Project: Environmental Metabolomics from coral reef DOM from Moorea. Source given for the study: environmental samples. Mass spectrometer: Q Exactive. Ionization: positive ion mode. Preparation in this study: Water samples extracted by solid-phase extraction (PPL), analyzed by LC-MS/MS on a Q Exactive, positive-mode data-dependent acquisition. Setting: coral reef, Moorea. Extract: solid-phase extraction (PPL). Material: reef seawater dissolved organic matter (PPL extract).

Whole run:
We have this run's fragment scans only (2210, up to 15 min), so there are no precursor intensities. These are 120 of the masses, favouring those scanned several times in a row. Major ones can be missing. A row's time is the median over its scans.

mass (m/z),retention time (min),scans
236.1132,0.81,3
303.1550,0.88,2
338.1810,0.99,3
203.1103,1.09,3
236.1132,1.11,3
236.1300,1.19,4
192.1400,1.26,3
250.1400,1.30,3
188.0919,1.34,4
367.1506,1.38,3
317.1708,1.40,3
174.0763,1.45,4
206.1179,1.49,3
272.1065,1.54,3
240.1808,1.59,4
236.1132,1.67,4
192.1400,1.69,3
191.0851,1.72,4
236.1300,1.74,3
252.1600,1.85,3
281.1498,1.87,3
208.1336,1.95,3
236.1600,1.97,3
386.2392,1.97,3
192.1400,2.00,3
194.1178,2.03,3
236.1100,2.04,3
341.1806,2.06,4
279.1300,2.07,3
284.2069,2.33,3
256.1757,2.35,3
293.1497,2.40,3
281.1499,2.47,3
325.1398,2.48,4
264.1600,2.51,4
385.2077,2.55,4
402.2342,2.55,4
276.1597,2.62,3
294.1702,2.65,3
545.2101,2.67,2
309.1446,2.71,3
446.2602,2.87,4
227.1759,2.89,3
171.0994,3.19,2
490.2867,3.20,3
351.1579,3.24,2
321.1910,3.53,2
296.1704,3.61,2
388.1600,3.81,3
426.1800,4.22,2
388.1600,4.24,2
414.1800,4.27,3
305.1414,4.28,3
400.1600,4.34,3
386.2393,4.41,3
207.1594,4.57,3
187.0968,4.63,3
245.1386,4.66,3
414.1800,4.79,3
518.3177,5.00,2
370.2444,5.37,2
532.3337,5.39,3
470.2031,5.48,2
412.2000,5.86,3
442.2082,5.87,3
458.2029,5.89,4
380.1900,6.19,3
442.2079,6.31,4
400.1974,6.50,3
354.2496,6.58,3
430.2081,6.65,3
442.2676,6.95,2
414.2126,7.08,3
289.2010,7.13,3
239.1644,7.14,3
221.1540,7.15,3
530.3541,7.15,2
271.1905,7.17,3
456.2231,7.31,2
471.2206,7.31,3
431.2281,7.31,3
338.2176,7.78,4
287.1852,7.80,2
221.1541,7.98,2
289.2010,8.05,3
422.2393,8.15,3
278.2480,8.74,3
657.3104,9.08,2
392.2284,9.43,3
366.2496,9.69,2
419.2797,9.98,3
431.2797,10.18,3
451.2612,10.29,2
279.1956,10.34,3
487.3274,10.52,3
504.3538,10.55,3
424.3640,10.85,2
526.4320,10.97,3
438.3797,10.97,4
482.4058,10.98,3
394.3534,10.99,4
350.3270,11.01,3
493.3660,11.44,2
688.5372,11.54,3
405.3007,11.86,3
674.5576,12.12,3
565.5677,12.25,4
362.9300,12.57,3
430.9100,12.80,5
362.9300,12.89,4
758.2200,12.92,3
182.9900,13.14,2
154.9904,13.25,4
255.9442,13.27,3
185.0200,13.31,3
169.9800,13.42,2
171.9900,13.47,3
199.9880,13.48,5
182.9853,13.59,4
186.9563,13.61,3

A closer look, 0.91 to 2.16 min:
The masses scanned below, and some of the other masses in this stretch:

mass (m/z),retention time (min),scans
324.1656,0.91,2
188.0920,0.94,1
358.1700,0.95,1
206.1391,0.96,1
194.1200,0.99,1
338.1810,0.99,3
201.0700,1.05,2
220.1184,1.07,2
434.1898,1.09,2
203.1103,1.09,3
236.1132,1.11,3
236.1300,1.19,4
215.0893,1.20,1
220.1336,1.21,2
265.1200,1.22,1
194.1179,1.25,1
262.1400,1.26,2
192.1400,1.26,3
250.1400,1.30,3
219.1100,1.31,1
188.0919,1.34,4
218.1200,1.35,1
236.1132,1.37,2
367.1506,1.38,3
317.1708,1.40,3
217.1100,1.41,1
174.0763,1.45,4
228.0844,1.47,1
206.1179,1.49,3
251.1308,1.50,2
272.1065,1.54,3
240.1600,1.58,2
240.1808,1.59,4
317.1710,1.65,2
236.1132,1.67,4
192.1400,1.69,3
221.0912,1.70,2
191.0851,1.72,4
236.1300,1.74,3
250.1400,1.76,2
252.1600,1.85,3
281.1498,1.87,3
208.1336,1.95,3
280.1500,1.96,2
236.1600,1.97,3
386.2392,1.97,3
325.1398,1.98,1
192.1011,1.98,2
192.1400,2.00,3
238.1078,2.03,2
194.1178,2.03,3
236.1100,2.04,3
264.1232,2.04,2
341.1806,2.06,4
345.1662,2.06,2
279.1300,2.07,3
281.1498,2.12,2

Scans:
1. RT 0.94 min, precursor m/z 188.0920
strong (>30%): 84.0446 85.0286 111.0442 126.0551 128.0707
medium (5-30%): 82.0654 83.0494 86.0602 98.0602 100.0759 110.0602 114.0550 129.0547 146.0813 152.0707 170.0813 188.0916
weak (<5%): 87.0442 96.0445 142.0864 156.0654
Assigned ions: 128.0707 C6H10NO2+, 84.0446 C4H6NO+. Composition C8H14NO4+; not identified further. Likely class: Organooxygen compounds.

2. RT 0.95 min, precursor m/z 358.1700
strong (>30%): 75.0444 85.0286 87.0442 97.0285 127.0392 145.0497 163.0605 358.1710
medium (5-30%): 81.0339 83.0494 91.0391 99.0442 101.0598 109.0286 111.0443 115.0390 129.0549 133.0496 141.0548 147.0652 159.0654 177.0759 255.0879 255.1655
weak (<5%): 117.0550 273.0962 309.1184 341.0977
Assigned ions: 145.0497 C6H9O4+, 127.0392 C6H7O3+, 85.0286 C4H5O2+, 75.0444 C3H7O2+. Likely formula C13H24O10 ([M+NH4]+, ion C13H28NO10+). Likely class: Organooxygen compounds.

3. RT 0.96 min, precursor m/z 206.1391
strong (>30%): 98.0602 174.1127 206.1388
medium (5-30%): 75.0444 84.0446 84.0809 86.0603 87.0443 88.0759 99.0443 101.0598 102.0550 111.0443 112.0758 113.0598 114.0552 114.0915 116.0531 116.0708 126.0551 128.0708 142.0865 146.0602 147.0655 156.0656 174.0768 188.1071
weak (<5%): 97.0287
Fragment formulas: 174.1127 C8H16NO3+, 98.0602 C5H8NO+. Composition C9H20NO4+; not identified further.

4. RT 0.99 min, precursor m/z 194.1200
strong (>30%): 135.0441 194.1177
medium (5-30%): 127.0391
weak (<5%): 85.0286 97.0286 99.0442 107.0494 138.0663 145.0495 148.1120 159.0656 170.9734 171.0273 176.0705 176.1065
Peaks explained: 176.1065 C11H14NO+, 135.0441 C8H7O2+, 107.0494 C7H7O+, 99.0442 C5H7O2+, 85.0286 C4H5O2+. Composition C11H16NO2+; not identified further.

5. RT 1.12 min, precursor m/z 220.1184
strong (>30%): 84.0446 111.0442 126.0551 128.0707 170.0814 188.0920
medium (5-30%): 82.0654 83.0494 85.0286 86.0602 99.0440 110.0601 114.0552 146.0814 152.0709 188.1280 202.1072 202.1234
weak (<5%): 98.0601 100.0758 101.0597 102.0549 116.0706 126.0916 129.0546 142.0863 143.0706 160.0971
Assigned ions: 128.0707 C6H10NO2+, 126.0551 C6H8NO2+, 84.0446 C4H6NO+. Likely formula C9H17NO5 ([M+H]+, ion C9H18NO5+). Likely class: Organooxygen compounds.

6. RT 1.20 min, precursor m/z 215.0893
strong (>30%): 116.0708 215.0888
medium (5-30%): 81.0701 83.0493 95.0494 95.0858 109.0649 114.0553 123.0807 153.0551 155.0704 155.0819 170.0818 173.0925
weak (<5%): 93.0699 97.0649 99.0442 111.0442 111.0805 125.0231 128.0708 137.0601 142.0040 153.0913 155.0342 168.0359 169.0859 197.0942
Fragments: 109.0649 C7H9O+, 95.0494 C6H7O+, 81.0701 C6H9+. Tentative composition C8H16NaO5+.

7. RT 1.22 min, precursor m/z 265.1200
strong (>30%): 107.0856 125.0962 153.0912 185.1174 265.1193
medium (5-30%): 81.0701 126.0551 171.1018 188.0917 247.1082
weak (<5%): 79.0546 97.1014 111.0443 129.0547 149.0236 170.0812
Fragments: 153.0912 C9H13O2+, 125.0962 C8H13O+. Tentative composition C13H17N2O4+.

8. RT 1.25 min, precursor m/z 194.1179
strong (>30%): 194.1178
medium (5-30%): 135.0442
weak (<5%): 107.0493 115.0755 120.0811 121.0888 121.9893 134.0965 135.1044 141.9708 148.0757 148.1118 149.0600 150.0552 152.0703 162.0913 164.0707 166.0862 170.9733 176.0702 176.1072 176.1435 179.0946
Composition C11H16NO2+; not identified further.

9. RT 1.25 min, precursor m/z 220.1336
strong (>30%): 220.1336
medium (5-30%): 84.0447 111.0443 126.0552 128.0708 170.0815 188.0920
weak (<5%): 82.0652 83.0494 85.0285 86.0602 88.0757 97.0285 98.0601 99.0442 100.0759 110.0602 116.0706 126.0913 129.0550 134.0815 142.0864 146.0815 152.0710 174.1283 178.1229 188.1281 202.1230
Neutral losses: H2O to 202.1230, CH2O2 to 174.1283, C5H8 to 152.0710. Fragment formulas: 128.0708 C6H10NO2+, 126.0552 C6H8NO2+, 111.0443 C6H7O2+, 84.0447 C4H6NO+. Likely formula C13H17NO2 ([M+H]+, ion C13H18NO2+).

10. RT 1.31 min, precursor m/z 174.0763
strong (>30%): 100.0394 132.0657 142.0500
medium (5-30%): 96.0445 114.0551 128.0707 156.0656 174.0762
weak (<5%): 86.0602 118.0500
Fragments: 142.0500 C6H8NO3+, 132.0657 C5H10NO3+, 114.0551 C5H8NO2+, 100.0394 C4H6NO2+. Likely formula C7H11NO4 ([M+H]+, ion C7H12NO4+).

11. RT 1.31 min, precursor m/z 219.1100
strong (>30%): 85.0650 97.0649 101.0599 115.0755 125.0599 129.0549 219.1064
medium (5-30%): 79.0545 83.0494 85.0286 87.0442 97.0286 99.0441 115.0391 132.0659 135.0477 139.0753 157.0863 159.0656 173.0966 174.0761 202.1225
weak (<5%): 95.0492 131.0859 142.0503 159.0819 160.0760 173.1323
Fragments with one fitting formula: 125.0599 C7H9O2+, 115.0755 C6H11O2+, 101.0599 C5H9O2+, 97.0649 C6H9O+, 85.0650 C5H9O+. No formula scored well. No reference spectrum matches.

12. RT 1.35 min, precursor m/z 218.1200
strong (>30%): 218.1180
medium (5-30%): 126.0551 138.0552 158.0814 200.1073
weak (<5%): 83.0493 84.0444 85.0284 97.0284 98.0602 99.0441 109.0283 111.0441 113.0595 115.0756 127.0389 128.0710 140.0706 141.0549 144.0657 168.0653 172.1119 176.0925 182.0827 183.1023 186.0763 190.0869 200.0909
Fragments: 200.1073 C13H14NO+, 138.0552 C7H8NO2+, 126.0551 C6H8NO2+, 84.0444 C4H6NO+. Tentative composition C13H16NO2+.

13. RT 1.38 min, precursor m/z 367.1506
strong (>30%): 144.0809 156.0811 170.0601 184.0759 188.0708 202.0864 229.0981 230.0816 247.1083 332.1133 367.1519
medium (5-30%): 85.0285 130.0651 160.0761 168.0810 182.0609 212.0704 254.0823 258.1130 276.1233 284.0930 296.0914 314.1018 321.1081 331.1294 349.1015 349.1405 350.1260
Neutral losses: H2O to 349.1405, H2O + NH3 to 332.1133. Fragments with one fitting formula: 156.0811 C11H10N+, 144.0809 C10H10N+, 130.0651 C9H8N+, 85.0285 C4H5O2+. Often a marker: 130.0651 (indole methylene); isomers are possible. Candidate ion formulas, none certain: C17H23N2O7+, score 0.92. The first would be C17H22N2O7 as [M+H]+. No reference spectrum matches.

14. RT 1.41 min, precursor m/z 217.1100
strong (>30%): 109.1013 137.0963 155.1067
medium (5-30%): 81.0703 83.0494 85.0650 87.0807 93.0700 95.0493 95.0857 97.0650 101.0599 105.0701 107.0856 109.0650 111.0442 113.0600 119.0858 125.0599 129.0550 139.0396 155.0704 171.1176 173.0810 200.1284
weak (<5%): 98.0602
Fragments with one fitting formula: 137.0963 C9H13O+, 109.1013 C8H13+, 107.0856 C8H11+, 95.0857 C7H11+, 93.0700 C7H9+. No formula scored well. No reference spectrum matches.

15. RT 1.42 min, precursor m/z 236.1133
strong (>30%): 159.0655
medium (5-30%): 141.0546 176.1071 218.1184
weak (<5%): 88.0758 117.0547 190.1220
Peaks explained: 159.0655 C7H11O4+, 141.0546 C7H9O3+. [M+NH4]+ of C9H14O6, probably triacetin, CC(=O)OCC(COC(C)=O)OC(C)=O.
Structure candidates for C9H14O6 [M+NH4]+, most likely first: triacetin, CC(=O)OCC(COC(C)=O)OC(C)=O, p=0.80; 1,1-diacetyloxypropan-2-yl acetate, CC(=O)OC(C)C(OC(C)=O)OC(C)=O, p=0.04; other, p=0.16

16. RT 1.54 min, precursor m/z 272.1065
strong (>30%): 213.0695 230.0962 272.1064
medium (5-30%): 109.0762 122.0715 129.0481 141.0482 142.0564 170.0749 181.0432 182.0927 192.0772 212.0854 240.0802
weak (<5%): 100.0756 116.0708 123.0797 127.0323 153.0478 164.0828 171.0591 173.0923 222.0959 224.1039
Assigned product ions: 230.0962 C9H16N3O2S+, 213.0695 C9H13N2O2S+, 109.0762 C6H9N2+. Likely formula C11H17N3O3S ([M+H]+, ion C11H18N3O3S+). Likely class: Carboxylic acids and derivatives.
Structure candidates for C11H17N3O3S [M+H]+, most likely first: COC(=O)C(Cc1c(SC)ncn1C)NC(C)=O (in silico), p=0.11; other, p=0.89

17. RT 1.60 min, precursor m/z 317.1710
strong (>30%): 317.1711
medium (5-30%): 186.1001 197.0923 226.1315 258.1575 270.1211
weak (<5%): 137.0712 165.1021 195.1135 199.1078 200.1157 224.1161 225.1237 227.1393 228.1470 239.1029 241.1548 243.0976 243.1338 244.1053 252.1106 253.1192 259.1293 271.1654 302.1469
Likely formula C14H24N2O6 ([M+H]+, ion C14H25N2O6+). Likely class: Carboxylic acids and derivatives.

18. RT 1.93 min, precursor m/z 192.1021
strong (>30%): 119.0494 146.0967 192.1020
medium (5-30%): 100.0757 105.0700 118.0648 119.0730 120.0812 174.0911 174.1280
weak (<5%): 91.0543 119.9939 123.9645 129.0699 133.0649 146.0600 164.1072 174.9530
Composition C11H14NO2+; not identified further. May be an in-source fragment.

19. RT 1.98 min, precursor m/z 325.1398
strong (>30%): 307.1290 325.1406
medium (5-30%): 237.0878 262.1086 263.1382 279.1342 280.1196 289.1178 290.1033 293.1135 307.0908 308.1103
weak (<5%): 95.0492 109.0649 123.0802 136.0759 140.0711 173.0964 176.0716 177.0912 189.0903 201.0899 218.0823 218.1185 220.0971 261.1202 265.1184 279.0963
Peaks explained: 307.1290 C15H19N2O5+, 289.1178 C15H17N2O4+, 279.1342 C14H19N2O4+, 237.0878 C11H13N2O4+. Composition C15H21N2O6+; not identified further.

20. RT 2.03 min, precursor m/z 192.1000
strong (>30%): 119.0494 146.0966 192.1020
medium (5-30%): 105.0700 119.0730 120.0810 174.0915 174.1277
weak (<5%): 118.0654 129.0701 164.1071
Composition C11H14NO2+; not identified further.

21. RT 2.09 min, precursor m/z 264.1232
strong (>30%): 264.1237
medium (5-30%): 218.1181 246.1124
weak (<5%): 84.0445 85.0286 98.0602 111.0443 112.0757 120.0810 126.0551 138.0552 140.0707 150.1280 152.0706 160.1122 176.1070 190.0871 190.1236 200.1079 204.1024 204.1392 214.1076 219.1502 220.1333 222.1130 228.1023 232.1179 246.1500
Composition C14H18NO4+; not identified further.

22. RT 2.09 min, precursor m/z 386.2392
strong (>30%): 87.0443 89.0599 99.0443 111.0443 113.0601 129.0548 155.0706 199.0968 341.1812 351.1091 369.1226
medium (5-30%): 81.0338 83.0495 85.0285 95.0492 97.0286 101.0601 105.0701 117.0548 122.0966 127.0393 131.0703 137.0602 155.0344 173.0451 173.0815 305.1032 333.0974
Likely formula C16H32O9 ([M+NH4]+, ion C16H36NO9+). Likely class: Organooxygen compounds.

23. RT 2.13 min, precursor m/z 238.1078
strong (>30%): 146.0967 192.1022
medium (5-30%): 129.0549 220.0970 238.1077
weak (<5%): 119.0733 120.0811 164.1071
Likely formula C12H15NO4 ([M+H]+, ion C12H16NO4+). Likely class: Carboxylic acids and derivatives.

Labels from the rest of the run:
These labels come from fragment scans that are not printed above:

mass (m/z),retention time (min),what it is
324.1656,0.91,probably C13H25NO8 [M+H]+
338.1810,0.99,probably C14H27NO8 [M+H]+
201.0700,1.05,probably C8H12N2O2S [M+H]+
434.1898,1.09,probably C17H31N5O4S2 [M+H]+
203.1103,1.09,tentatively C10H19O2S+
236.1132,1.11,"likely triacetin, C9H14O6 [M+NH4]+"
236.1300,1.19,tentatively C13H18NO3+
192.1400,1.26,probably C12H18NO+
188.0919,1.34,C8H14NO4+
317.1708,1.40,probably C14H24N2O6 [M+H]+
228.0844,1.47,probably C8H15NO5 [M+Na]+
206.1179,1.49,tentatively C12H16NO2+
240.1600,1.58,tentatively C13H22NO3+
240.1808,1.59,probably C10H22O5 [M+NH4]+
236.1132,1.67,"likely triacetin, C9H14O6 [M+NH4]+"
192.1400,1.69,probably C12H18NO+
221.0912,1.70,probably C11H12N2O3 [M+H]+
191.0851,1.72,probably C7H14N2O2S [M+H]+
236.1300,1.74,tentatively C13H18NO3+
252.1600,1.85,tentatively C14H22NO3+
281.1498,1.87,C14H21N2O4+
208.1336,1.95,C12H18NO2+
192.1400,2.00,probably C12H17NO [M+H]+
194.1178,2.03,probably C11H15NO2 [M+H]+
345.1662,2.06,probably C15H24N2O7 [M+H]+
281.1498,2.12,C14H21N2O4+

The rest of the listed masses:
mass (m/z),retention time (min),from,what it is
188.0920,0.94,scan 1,C8H14NO4+
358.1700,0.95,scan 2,probably C13H24O10 [M+NH4]+
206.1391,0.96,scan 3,C9H20NO4+
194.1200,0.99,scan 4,C11H16NO2+
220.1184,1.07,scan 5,probably C9H17NO5 [M+H]+
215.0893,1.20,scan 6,tentatively C8H16NaO5+
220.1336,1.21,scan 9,probably C13H17NO2 [M+H]+
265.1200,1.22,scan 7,tentatively C13H17N2O4+
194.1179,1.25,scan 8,C11H16NO2+
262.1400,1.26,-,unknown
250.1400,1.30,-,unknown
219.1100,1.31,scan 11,unknown
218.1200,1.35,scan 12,tentatively C13H16NO2+
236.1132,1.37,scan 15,"likely triacetin, C9H14O6 [M+NH4]+"
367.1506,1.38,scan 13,unknown
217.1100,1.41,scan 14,unknown
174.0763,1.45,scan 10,probably C7H11NO4 [M+H]+
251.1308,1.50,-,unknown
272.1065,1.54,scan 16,probably C11H17N3O3S [M+H]+
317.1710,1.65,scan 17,probably C14H24N2O6 [M+H]+
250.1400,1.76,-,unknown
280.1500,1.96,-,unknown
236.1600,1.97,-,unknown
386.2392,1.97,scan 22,probably C16H32O9 [M+NH4]+
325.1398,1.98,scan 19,C15H21N2O6+
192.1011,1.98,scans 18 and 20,C11H14NO2+
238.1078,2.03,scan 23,probably C12H15NO4 [M+H]+
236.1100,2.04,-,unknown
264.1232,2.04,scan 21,C14H18NO4+
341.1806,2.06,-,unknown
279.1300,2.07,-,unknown